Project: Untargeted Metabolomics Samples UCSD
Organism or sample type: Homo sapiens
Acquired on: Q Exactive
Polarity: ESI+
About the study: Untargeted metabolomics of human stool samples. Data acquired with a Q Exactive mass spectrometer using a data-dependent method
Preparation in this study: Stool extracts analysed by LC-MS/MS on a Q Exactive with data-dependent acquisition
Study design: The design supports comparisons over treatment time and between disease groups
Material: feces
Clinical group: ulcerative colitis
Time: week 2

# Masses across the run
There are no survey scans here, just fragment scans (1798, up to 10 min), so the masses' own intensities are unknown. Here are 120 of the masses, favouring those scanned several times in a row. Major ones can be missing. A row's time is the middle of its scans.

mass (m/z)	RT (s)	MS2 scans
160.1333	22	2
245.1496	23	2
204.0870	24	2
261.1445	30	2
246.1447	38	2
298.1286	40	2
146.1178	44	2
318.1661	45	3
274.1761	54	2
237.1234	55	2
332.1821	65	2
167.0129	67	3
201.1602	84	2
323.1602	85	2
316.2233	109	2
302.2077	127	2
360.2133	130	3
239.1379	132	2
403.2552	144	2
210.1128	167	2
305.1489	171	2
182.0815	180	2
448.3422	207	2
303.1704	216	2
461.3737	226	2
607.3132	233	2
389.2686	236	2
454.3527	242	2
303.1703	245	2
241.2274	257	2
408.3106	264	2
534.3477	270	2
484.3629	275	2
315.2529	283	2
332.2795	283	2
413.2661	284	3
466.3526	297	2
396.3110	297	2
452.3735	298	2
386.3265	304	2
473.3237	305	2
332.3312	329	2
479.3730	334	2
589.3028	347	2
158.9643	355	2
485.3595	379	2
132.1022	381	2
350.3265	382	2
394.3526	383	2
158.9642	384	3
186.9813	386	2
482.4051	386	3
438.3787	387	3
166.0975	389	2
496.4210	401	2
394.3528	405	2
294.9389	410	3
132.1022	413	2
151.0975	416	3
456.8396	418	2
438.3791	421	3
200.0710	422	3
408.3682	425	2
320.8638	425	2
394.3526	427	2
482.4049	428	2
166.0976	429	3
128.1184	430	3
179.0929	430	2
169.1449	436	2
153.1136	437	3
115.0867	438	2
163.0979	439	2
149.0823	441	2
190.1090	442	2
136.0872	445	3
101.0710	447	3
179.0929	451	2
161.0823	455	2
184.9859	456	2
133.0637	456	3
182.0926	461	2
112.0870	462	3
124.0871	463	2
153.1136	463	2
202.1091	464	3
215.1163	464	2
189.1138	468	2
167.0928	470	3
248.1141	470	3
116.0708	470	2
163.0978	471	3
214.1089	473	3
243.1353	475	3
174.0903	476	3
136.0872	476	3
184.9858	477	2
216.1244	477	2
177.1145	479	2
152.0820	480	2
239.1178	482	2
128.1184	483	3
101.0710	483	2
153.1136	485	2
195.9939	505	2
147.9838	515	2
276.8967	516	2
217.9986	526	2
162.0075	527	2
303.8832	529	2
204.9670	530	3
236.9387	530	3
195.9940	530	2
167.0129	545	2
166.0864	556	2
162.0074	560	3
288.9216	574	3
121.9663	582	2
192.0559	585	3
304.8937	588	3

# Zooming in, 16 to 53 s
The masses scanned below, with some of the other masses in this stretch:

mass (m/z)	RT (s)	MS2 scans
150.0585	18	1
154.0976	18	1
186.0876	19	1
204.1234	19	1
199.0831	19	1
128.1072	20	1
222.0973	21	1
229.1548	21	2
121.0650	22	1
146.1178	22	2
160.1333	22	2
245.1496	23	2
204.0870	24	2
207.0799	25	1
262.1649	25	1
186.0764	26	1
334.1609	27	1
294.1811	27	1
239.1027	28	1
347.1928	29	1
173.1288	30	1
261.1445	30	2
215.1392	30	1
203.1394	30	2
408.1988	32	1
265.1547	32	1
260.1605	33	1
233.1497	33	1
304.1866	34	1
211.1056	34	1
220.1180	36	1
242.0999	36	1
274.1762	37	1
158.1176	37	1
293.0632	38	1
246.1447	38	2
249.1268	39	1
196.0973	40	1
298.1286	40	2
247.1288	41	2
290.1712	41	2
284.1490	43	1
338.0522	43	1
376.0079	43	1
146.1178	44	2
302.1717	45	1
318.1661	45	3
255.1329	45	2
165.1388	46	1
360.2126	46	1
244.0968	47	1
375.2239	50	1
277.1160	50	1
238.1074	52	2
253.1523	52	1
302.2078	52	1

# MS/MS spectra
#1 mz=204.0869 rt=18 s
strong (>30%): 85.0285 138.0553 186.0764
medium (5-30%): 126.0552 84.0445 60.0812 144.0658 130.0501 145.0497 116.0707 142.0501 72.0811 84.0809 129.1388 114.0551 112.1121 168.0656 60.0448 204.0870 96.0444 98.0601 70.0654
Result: [M+H-H2O]+ of C8H15NO6; best candidate, uncertain: N-acetylglucosamine, CC(=O)NC1C(O)OC(CO)C(O)C1O. Likely class: Organooxygen compounds.
Structure candidates, most likely first:
- N-acetylglucosamine, CC(=O)NC1C(O)OC(CO)C(O)C1O as [M+H-H2O]+: 55%
- N-Acetyl-glucopyranosylamine, CC(=O)NC1OC(CO)C(O)C(O)C1O as [M+H-H2O]+: 9%
- CC1=NC2C(O1)OC(CO)C(O)C2O as [M+H]+: 3%
- none of these: 33%
Peak formulas, by exact mass:
- 204.0870 precursor
- 186.0764 C8H12NO4+
- 168.0656 C8H10NO3+
- 145.0497 C6H9O4+
- 144.0658 C6H10NO3+
- 142.0501 C6H8NO3+
- 138.0553 C7H8NO2+
- 130.0501 C5H8NO3+
- 126.0552 C6H8NO2+
- 116.0707 C5H10NO2+
- 114.0551 C5H8NO2+
- 98.0601 C5H8NO+
- 96.0444 C5H6NO+
- 85.0285 C4H5O2+
- 84.0809 C5H10N+
- 84.0445 C4H6NO+
- 72.0811 C4H10N+
- 70.0654 C4H8N+
- 60.0812 C3H10N+
- 60.0448 C2H6NO+

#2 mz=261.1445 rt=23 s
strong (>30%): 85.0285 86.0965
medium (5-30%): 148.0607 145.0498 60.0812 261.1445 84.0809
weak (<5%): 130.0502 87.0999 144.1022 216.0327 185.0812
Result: Likely formula C11H20N2O5 ([M+H]+, ion C11H21N2O5+). Likely class: Carboxylic acids and derivatives.
Peak formulas, by exact mass:
- 261.1445 precursor
- 148.0607 C5H10NO4+
- 145.0498 C6H9O4+
- 144.1022 C7H14NO2+
- 130.0502 C5H8NO3+
- 86.0965 C5H12N+
- 85.0285 C4H5O2+
- 84.0809 C5H10N+
- 60.0812 C3H10N+

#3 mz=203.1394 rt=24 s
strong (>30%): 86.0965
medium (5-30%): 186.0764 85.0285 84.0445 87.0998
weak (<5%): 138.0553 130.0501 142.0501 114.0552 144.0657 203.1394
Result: Likely formula C9H18N2O3 ([M+H]+, ion C9H19N2O3+). Likely class: Carboxylic acids and derivatives.
Structure candidates for C9H18N2O3 [M+H]+, most likely first:
- Leu-ala, CC(C)CC(N)C(=O)NC(C)C(=O)O: 21%
- H-ile-ala-oh, CCC(C)C(N)C(=O)NC(C)C(=O)O: 6%
- none of these: 73%
Peak formulas, by exact mass:
- 203.1394 precursor
- 130.0501 C5H8NO3+
- 86.0965 C5H12N+
- 85.0285 C4H5O2+
- 84.0445 C4H6NO+

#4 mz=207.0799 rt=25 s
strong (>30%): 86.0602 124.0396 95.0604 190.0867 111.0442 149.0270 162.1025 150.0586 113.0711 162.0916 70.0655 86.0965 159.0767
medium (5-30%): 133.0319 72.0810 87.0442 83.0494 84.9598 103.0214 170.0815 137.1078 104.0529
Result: [M+H]+ of C7H14N2O3S; a weak lead is Glycylmethionine, CSCCC(NC(=O)CN)C(=O)O or something close to it. Likely class: Carboxylic acids and derivatives.
Peak formulas, by exact mass:
- 159.0767 C6H11N2O3+
- 150.0586 C5H12NO2S+
- 149.0270 C5H9O3S+
- 133.0319 C5H9O2S+
- 124.0396 C6H6NO2+
- 113.0711 C5H9N2O+
- 111.0442 C6H7O2+
- 104.0529 C4H10NS+
- 103.0214 C4H7OS+
- 95.0604 C5H7N2+
- 87.0442 C4H7O2+
- 86.0965 C5H12N+
- 86.0602 C4H8NO+
- 83.0494 C5H7O+
- 72.0810 C4H10N+
- 70.0655 C4H8N+

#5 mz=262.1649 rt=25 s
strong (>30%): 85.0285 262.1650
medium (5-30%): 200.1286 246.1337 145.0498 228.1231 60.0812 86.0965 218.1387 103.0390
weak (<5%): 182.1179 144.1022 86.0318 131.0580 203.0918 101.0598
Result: Level 3: CAR 5:0;O | C12H23NO5 | [M+H]+. The places of the oxygens and of any double bond are not determined.
Peak formulas, by exact mass:
- 262.1650 precursor
- 246.1337 C11H20NO5+
- 228.1231 C11H18NO4+
- 218.1387 C10H20NO4+
- 200.1286 C10H18NO3+
- 182.1179 C10H16NO2+
- 145.0498 C6H9O4+
- 144.1022 C7H14NO2+
- 103.0390 C4H7O3+
- 86.0965 C5H12N+
- 85.0285 C4H5O2+
- 60.0812 C3H10N+

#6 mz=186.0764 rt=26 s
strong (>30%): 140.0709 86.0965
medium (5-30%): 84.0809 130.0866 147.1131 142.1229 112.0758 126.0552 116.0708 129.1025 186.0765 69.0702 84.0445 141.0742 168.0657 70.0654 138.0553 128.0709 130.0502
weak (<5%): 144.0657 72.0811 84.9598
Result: Comes out with scan 1, and the two masses fit one molecule, C8H15NO6, as [M+H-H2O]+ there and [M+H-2H2O]+ here. That would make the ion C8H12NO4+.
Peak formulas, by exact mass:
- 186.0765 precursor
- 168.0657 C8H10NO3+
- 144.0657 C6H10NO3+
- 140.0709 C7H10NO2+
- 138.0553 C7H8NO2+
- 130.0866 C6H12NO2+
- 130.0502 C5H8NO3+
- 128.0709 C6H10NO2+
- 126.0552 C6H8NO2+
- 116.0708 C5H10NO2+
- 112.0758 C6H10NO+
- 86.0965 C5H12N+
- 84.0809 C5H10N+
- 84.0445 C4H6NO+
- 72.0811 C4H10N+
- 70.0654 C4H8N+
- 69.0702 C5H9+

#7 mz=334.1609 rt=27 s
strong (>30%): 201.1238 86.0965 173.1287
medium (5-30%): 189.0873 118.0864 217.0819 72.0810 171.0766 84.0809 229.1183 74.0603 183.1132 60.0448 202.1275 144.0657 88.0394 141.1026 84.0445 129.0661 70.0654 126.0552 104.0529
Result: Likely formula C13H23N3O7 ([M+H]+, ion C13H24N3O7+).
Peak formulas, by exact mass:
- 229.1183 C10H17N2O4+
- 217.0819 C8H13N2O5+
- 201.1238 C9H17N2O3+
- 189.0873 C7H13N2O4+
- 183.1132 C9H15N2O2+
- 173.1287 C8H17N2O2+
- 171.0766 C7H11N2O3+
- 144.0657 C6H10NO3+
- 141.1026 C7H13N2O+
- 129.0661 C5H9N2O2+
- 126.0552 C6H8NO2+
- 118.0864 C5H12NO2+
- 88.0394 C3H6NO2+
- 86.0965 C5H12N+
- 84.0809 C5H10N+
- 84.0445 C4H6NO+
- 74.0603 C3H8NO+
- 72.0810 C4H10N+
- 70.0654 C4H8N+
- 60.0448 C2H6NO+

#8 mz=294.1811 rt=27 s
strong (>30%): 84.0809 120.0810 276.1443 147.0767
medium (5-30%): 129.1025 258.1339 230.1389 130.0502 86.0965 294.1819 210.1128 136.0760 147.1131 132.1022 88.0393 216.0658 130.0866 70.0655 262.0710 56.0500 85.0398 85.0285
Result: Likely formula C15H23N3O3 ([M+H]+, ion C15H24N3O3+). Likely class: Carboxylic acids and derivatives.
Structure candidates for C15H23N3O3 [M+H]+, most likely first:
- Lysylphenylalanine, NCCCCC(N)C(=O)NC(Cc1ccccc1)C(=O)O: 47%
- phenylalanyllysine, NCCCCC(NC(=O)C(N)Cc1ccccc1)C(=O)O: 11%
- none of these: 42%
Peak formulas, by exact mass:
- 294.1819 precursor
- 210.1128 C11H16NO3+
- 147.1131 C6H15N2O2+
- 147.0767 C5H11N2O3+
- 136.0760 C8H10NO+
- 132.1022 C6H14NO2+
- 130.0866 C6H12NO2+
- 130.0502 C5H8NO3+
- 129.1025 C6H13N2O+
- 120.0810 C8H10N+
- 88.0393 C3H6NO2+
- 86.0965 C5H12N+
- 85.0398 C3H5N2O+
- 85.0285 C4H5O2+
- 84.0809 C5H10N+
- 70.0655 C4H8N+
- 56.0500 C3H6N+

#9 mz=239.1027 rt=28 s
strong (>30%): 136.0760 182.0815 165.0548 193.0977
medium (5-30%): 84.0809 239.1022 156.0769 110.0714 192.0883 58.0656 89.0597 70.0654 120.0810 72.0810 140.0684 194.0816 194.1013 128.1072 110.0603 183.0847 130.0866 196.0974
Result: C11H14N2O4, [M+H]+: Gly-Tyr or an isomer (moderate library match). NCC(=O)NC(Cc1ccc(O)cc1)C(=O)O. Belongs to Organic acids and derivatives / Carboxylic acids and derivatives.
Peak formulas, by exact mass:
- 239.1022 precursor
- 194.0816 C10H12NO3+
- 193.0977 C10H13N2O2+
- 182.0815 C9H12NO3+
- 165.0548 C9H9O3+
- 136.0760 C8H10NO+
- 130.0866 C6H12NO2+
- 120.0810 C8H10N+
- 84.0809 C5H10N+
- 72.0810 C4H10N+
- 70.0654 C4H8N+

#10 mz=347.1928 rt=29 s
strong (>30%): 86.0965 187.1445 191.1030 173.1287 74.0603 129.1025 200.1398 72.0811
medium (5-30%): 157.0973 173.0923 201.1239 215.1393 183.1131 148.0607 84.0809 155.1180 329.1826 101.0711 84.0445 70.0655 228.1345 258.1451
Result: Likely formula C14H26N4O6 ([M+H]+, ion C14H27N4O6+).
Peak formulas, by exact mass:
- 329.1826 C14H25N4O5+
- 258.1451 C11H20N3O4+
- 228.1345 C10H18N3O3+
- 215.1393 C10H19N2O3+
- 201.1239 C9H17N2O3+
- 200.1398 C9H18N3O2+
- 191.1030 C7H15N2O4+
- 187.1445 C9H19N2O2+
- 183.1131 C9H15N2O2+
- 173.1287 C8H17N2O2+
- 173.0923 C7H13N2O3+
- 157.0973 C7H13N2O2+
- 155.1180 C8H15N2O+
- 148.0607 C5H10NO4+
- 129.1025 C6H13N2O+
- 101.0711 C4H9N2O+
- 86.0965 C5H12N+
- 84.0809 C5H10N+
- 84.0445 C4H6NO+
- 74.0603 C3H8NO+
- 72.0811 C4H10N+
- 70.0655 C4H8N+

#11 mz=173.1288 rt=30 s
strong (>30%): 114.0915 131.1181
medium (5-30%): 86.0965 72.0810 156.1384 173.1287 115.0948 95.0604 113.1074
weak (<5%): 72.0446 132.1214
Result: C8H16N2O2, seen as [M+H]+. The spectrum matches N-(4-acetamidobutyl)acetamide, CC(=O)NCCCCNC(C)=O (MSI level 2). Stereochemistry is not determined. Class: Carboxylic acids and derivatives.
Peak formulas, by exact mass:
- 173.1287 precursor
- 131.1181 C6H15N2O+
- 114.0915 C6H12NO+
- 113.1074 C6H13N2+
- 86.0965 C5H12N+
- 72.0810 C4H10N+
- 72.0446 C3H6NO+

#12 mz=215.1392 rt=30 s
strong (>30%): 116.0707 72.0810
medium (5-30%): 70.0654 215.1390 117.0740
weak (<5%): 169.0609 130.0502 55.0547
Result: [M+H]+ of Valylproline (C10H18N2O3); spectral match. CC(C)C(N)C(=O)N1CCCC1C(=O)O Stereochemistry is not determined. Belongs to Organic acids and derivatives / Carboxylic acids and derivatives.
Peak formulas, by exact mass:
- 215.1390 precursor
- 116.0707 C5H10NO2+
- 72.0810 C4H10N+ valine immonium
- 70.0654 C4H8N+ pyrrolinium (proline/pyrrolidine immonium)
- 55.0547 C4H7+

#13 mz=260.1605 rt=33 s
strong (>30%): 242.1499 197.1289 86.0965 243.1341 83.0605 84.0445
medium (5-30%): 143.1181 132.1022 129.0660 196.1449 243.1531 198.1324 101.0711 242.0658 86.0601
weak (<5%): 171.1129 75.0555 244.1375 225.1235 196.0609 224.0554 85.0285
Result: Likely formula C11H21N3O4 ([M+H]+, ion C11H22N3O4+). Likely class: Carboxylic acids and derivatives.
Structure candidates for C11H21N3O4 [M+H]+, most likely first:
- Gln-Ile, CCC(C)C(NC(=O)C(N)CCC(N)=O)C(=O)O: 10%
- Gln-Leu, CC(C)CC(NC(=O)C(N)CCC(N)=O)C(=O)O: 6%
- none of these: 84%
Peak formulas, by exact mass:
- 243.1341 C11H19N2O4+
- 242.1499 C11H20N3O3+
- 225.1235 C11H17N2O3+
- 197.1289 C10H17N2O2+
- 196.1449 C10H18N3O+
- 171.1129 C8H15N2O2+
- 143.1181 C7H15N2O+
- 132.1022 C6H14NO2+
- 129.0660 C5H9N2O2+
- 101.0711 C4H9N2O+
- 86.0965 C5H12N+
- 86.0601 C4H8NO+
- 84.0445 C4H6NO+
- 83.0605 C4H7N2+
- 75.0555 C2H7N2O+

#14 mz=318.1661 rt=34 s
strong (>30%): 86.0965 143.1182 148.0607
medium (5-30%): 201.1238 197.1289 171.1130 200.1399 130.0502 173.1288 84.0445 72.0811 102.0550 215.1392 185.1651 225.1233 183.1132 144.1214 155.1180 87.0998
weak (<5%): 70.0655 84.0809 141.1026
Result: Likely formula C13H23N3O6 ([M+H]+, ion C13H24N3O6+). Likely class: Polypeptides.
Peak formulas, by exact mass:
- 225.1233 C11H17N2O3+
- 215.1392 C10H19N2O3+
- 201.1238 C9H17N2O3+
- 200.1399 C9H18N3O2+
- 197.1289 C10H17N2O2+
- 185.1651 C10H21N2O+
- 183.1132 C9H15N2O2+
- 173.1288 C8H17N2O2+
- 171.1130 C8H15N2O2+
- 155.1180 C8H15N2O+
- 148.0607 C5H10NO4+
- 143.1182 C7H15N2O+
- 141.1026 C7H13N2O+
- 130.0502 C5H8NO3+
- 102.0550 C4H8NO2+
- 86.0965 C5H12N+
- 84.0809 C5H10N+
- 84.0445 C4H6NO+
- 72.0811 C4H10N+
- 70.0655 C4H8N+

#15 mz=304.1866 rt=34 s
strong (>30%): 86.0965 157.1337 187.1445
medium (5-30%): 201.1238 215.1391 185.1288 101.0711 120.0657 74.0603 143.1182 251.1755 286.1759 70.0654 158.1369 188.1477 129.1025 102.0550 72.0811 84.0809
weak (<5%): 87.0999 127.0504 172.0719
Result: Likely formula C13H25N3O5 ([M+H]+, ion C13H26N3O5+). Likely class: Polypeptides.
Structure candidates for C13H25N3O5 [M+H]+, most likely first:
- Ile-Ala-Thr, CCC(C)C(N)C(=O)NC(C)C(=O)NC(C(=O)O)C(C)O: 24%
- Leu-Ala-Thr, CC(C)CC(N)C(=O)NC(C)C(=O)NC(C(=O)O)C(C)O: 6%
- none of these: 70%
Peak formulas, by exact mass:
- 286.1759 C13H24N3O4+
- 215.1391 C10H19N2O3+
- 201.1238 C9H17N2O3+
- 187.1445 C9H19N2O2+
- 185.1288 C9H17N2O2+
- 172.0719 C6H10N3O3+
- 157.1337 C8H17N2O+
- 143.1182 C7H15N2O+
- 129.1025 C6H13N2O+
- 127.0504 C5H7N2O2+
- 120.0657 C4H10NO3+
- 102.0550 C4H8NO2+
- 101.0711 C4H9N2O+
- 86.0965 C5H12N+
- 84.0809 C5H10N+
- 74.0603 C3H8NO+
- 72.0811 C4H10N+
- 70.0654 C4H8N+

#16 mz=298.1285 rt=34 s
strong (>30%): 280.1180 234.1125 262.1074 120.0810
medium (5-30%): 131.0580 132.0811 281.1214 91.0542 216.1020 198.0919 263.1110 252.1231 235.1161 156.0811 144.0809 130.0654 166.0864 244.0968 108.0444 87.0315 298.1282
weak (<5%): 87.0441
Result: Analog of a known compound (O=CC(NC(Cc1ccccc1)C(=O)O)C(O)C(O)C(O)CO); mass difference -30.0106, -CH2O. So [M+H]+ of C14H19NO6. The scaffold is a hypothesis.
Peak formulas, by exact mass:
- 298.1282 precursor
- 280.1180 C14H18NO5+
- 262.1074 C14H16NO4+
- 252.1231 C13H18NO4+
- 244.0968 C14H14NO3+
- 234.1125 C13H16NO3+
- 216.1020 C13H14NO2+
- 198.0919 C13H12NO+
- 166.0864 C9H12NO2+
- 156.0811 C11H10N+
- 144.0809 C10H10N+
- 132.0811 C9H10N+
- 130.0654 C9H8N+
- 120.0810 C8H10N+
- 91.0542 C7H7+
- 87.0441 C4H7O2+

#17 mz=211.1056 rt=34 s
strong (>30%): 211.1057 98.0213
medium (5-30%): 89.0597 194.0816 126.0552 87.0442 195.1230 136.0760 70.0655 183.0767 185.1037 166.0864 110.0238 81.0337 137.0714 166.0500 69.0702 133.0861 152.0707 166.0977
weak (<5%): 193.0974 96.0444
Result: Likely formula C8H16N2O3 ([M+Na]+, ion C8H16N2NaO3+). Likely class: Carboxylic acids and derivatives.
Structure candidates for C8H16N2O3 [M+Na]+, most likely first:
- isoleucylglycine, CCC(C)C(N)C(=O)NCC(=O)O: 10%
- none of these: 90%
Peak formulas, by exact mass:
- 211.1057 precursor
- 152.0707 C8H10NO2+
- 137.0714 C7H9N2O+
- 136.0760 C8H10NO+
- 133.0861 C6H13O3+
- 126.0552 C6H8NO2+
- 110.0238 C5H4NO2+
- 98.0213 C2H5NNaO2+
- 96.0444 C5H6NO+
- 89.0597 C4H9O2+
- 87.0442 C4H7O2+
- 81.0337 C5H5O+
- 70.0655 C4H8N+
- 69.0702 C5H9+

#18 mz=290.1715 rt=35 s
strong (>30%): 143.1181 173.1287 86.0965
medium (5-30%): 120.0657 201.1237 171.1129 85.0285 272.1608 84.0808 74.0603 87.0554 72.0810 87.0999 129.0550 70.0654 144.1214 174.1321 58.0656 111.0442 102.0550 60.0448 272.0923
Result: Likely formula C12H23N3O5 ([M+H]+, ion C12H24N3O5+). Likely class: Carboxylic acids and derivatives.
Structure candidates for C12H23N3O5 [M+H]+, most likely first:
- Leu-Ser-Ala, CC(C)CC(N)C(=O)NC(CO)C(=O)NC(C)C(=O)O: 8%
- Ser-Leu-Ala, CC(C)CC(NC(=O)C(N)CO)C(=O)NC(C)C(=O)O: 7%
- Gly-Leu-Thr, CC(C)CC(NC(=O)CN)C(=O)NC(C(=O)O)C(C)O: 6%
- none of these: 79%
Peak formulas, by exact mass:
- 272.1608 C12H22N3O4+
- 201.1237 C9H17N2O3+
- 173.1287 C8H17N2O2+
- 171.1129 C8H15N2O2+
- 143.1181 C7H15N2O+
- 129.0550 C6H9O3+
- 120.0657 C4H10NO3+
- 111.0442 C6H7O2+
- 102.0550 C4H8NO2+
- 87.0554 C3H7N2O+
- 86.0965 C5H12N+
- 85.0285 C4H5O2+
- 84.0808 C5H10N+
- 74.0603 C3H8NO+
- 72.0810 C4H10N+
- 70.0654 C4H8N+
- 60.0448 C2H6NO+
- 58.0656 C3H8N+

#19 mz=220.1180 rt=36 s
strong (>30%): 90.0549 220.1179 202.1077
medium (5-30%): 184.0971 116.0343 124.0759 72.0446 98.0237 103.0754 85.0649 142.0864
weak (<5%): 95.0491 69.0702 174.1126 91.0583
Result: [M+H]+ of pantothenic acid (C9H17NO5); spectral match. CC(C)(CO)C(O)C(=O)NCCC(=O)O No standard was run, so an isomer is possible. (Organic oxygen compounds > Organooxygen compounds).
Peak formulas, by exact mass:
- 220.1179 precursor
- 202.1077 C9H16NO4+
- 184.0971 C9H14NO3+
- 174.1126 C8H16NO3+
- 142.0864 C7H12NO2+
- 124.0759 C7H10NO+
- 116.0343 C4H6NO3+
- 103.0754 C5H11O2+
- 98.0237 C4H4NO2+
- 95.0491 C6H7O+
- 90.0549 C3H8NO2+
- 85.0649 C5H9O+
- 72.0446 C3H6NO+
- 69.0702 C5H9+

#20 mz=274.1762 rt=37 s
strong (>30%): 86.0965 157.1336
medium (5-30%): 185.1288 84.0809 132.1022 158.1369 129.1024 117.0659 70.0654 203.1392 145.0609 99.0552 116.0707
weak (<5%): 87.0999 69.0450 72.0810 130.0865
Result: Likely formula C12H23N3O4 ([M+H]+, ion C12H24N3O4+).
Structure candidates for C12H23N3O4 [M+H]+, most likely first:
- Ala-Leu-Ala, CC(C)CC(NC(=O)C(C)N)C(=O)NC(C)C(=O)O: 17%
- Ala-Ile-Ala, CCC(C)C(NC(=O)C(C)N)C(=O)NC(C)C(=O)O: 10%
- Ala-Ala-Ile, CCC(C)C(NC(=O)C(C)NC(=O)C(C)N)C(=O)O: 7%
- Leu-Ala-Ala, CC(C)CC(N)C(=O)NC(C)C(=O)NC(C)C(=O)O: 4%
- none of these: 62%
Peak formulas, by exact mass:
- 203.1392 C9H19N2O3+
- 185.1288 C9H17N2O2+
- 157.1336 C8H17N2O+
- 145.0609 C5H9N2O3+
- 132.1022 C6H14NO2+
- 129.1024 C6H13N2O+
- 117.0659 C4H9N2O2+
- 116.0707 C5H10NO2+
- 99.0552 C4H7N2O+
- 86.0965 C5H12N+
- 84.0809 C5H10N+
- 72.0810 C4H10N+
- 70.0654 C4H8N+
- 69.0450 C3H5N2+

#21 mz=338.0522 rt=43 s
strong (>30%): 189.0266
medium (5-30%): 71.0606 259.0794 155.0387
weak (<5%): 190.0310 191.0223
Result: [M+H]+ of C8H15N7O2S3: famotidine, NC(N)=Nc1nc(CSCCC(N)=NS(N)(=O)=O)cs1. Likely class: Azoles.
Structure candidates for C8H15N7O2S3 [M+H]+, most likely first:
- famotidine, NC(N)=Nc1nc(CSCCC(N)=NS(N)(=O)=O)cs1: 95%
- none of these: 5%
Peak formulas, by exact mass:
- 259.0794 C8H15N6S2+
- 189.0266 C5H9N4S2+
- 155.0387 C5H7N4S+
- 71.0606 C3H7N2+

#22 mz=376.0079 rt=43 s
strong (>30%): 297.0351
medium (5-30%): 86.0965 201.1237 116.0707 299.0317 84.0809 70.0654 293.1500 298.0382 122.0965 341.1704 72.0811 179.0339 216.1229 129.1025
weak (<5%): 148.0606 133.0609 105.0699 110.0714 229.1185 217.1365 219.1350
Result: Appears at about the same time as scan 21, and the two masses fit one molecule, C8H15N7O2S3, as [M+H]+ there and [M+K]+ here. Likely famotidine, NC(N)=Nc1nc(CSCCC(N)=NS(N)(=O)=O)cs1 (C8H15N7O2S3, [M+K]+). Likely class: Azoles. Another ion of the same compound would help confirm this.
Peak formulas, by exact mass:
- 297.0351 C8H14KN6S2+
- 110.0714 C5H8N3+
- 72.0811 C4H10N+
- 70.0654 C4H8N+

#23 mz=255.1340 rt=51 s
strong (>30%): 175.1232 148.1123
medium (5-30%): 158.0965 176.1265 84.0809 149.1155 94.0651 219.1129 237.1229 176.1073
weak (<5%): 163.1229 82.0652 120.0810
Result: [M+H]+ of C12H18N2O4; best candidate, uncertain: pyrraline, NC(CCCCn1c(C=O)ccc1CO)C(=O)O. Likely class: Carboxylic acids and derivatives.
Structure candidates for C12H18N2O4 [M+H]+, most likely first:
- pyrraline, NC(CCCCn1c(C=O)ccc1CO)C(=O)O: 69%
- NC(CCCCc1cc(CO)[nH]c1C=O)C(=O)O: 4%
- none of these: 27%
Peak formulas, by exact mass:
- 237.1229 C12H17N2O3+
- 219.1129 C12H15N2O2+
- 176.1073 C11H14NO+
- 175.1232 C11H15N2+
- 163.1229 C10H15N2+
- 158.0965 C11H12N+
- 148.1123 C10H14N+
- 94.0651 C6H8N+
- 84.0809 C5H10N+
- 82.0652 C5H8N+

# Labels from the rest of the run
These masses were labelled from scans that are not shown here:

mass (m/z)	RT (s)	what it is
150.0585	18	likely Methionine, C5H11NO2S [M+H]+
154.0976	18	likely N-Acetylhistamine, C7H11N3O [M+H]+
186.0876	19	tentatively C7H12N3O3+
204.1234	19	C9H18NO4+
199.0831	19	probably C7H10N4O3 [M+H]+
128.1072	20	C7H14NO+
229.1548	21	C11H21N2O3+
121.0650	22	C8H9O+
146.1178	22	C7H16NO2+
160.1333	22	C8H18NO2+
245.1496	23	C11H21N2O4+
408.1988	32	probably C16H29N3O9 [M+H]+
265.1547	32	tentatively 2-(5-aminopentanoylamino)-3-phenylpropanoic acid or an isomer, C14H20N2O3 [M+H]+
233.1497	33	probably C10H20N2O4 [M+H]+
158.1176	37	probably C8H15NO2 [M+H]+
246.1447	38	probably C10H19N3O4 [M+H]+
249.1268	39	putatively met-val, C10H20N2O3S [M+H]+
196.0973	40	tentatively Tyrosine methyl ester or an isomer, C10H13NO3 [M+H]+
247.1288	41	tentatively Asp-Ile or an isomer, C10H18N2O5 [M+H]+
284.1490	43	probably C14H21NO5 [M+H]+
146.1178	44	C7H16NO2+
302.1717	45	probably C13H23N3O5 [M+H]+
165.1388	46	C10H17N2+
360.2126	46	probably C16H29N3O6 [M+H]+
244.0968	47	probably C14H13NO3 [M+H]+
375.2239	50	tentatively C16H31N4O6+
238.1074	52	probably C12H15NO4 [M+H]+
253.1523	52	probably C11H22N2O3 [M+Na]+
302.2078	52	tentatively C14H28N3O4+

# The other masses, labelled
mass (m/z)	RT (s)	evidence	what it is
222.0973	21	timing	probably [M+H]+ of the molecule that gives 204.0870 (tentatively N-acetylglucosamine)
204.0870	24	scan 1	tentatively N-acetylglucosamine, C8H15NO6 [M+H-H2O]+
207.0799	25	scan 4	tentatively Glycylmethionine or an isomer, C7H14N2O3S [M+H]+
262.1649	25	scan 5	CAR 5:0;O, C12H23NO5 [M+H]+
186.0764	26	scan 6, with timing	probably [M+H-2H2O]+ of the molecule that gives 204.0870 (tentatively N-acetylglucosamine)
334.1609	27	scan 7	probably C13H23N3O7 [M+H]+
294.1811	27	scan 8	probably C15H23N3O3 [M+H]+
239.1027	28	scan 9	tentatively Gly-Tyr or an isomer, C11H14N2O4 [M+H]+
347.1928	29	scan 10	probably C14H26N4O6 [M+H]+
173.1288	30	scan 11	putatively N-(4-acetamidobutyl)acetamide, C8H16N2O2 [M+H]+
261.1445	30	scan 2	probably C11H20N2O5 [M+H]+
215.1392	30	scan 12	putatively Valylproline, C10H18N2O3 [M+H]+
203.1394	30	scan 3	probably C9H18N2O3 [M+H]+
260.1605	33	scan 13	probably C11H21N3O4 [M+H]+
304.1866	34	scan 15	probably C13H25N3O5 [M+H]+
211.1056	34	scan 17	probably C8H16N2O3 [M+Na]+
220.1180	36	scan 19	putatively pantothenic acid, C9H17NO5 [M+H]+
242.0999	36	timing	probably [M+Na]+ of the molecule that gives 220.1180 (putatively pantothenic acid)
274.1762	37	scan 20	probably C12H23N3O4 [M+H]+
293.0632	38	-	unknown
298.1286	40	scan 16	probably C14H19NO6 [M+H]+
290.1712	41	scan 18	probably C12H23N3O5 [M+H]+
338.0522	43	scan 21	famotidine, C8H15N7O2S3 [M+H]+
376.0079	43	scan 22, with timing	probably [M+K]+ of the molecule that gives 338.0522 (famotidine)
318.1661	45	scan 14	probably C13H23N3O6 [M+H]+
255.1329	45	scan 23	tentatively pyrraline, C12H18N2O4 [M+H]+
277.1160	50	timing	probably [M+Na]+ of the molecule that gives 255.1329 (tentatively pyrraline)

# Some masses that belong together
- At 24 s, 3 masses probably come from one molecule, tentatively N-acetylglucosamine (C8H15NO6): 204.0870 [M+H-H2O]+, 222.0973 [M+H]+ and 186.0764 [M+H-2H2O]+.
- At 36 s, 2 masses probably come from one molecule, putatively pantothenic acid (C9H17NO5): 220.1180 [M+H]+ and 242.0999 [M+Na]+.
- At 43 s, 2 masses probably come from one molecule, famotidine (C8H15N7O2S3): 338.0522 [M+H]+ and 376.0079 [M+K]+.
- At 45 s, 2 masses probably come from one molecule, tentatively pyrraline (C12H18N2O4): 255.1329 [M+H]+ and 277.1160 [M+Na]+.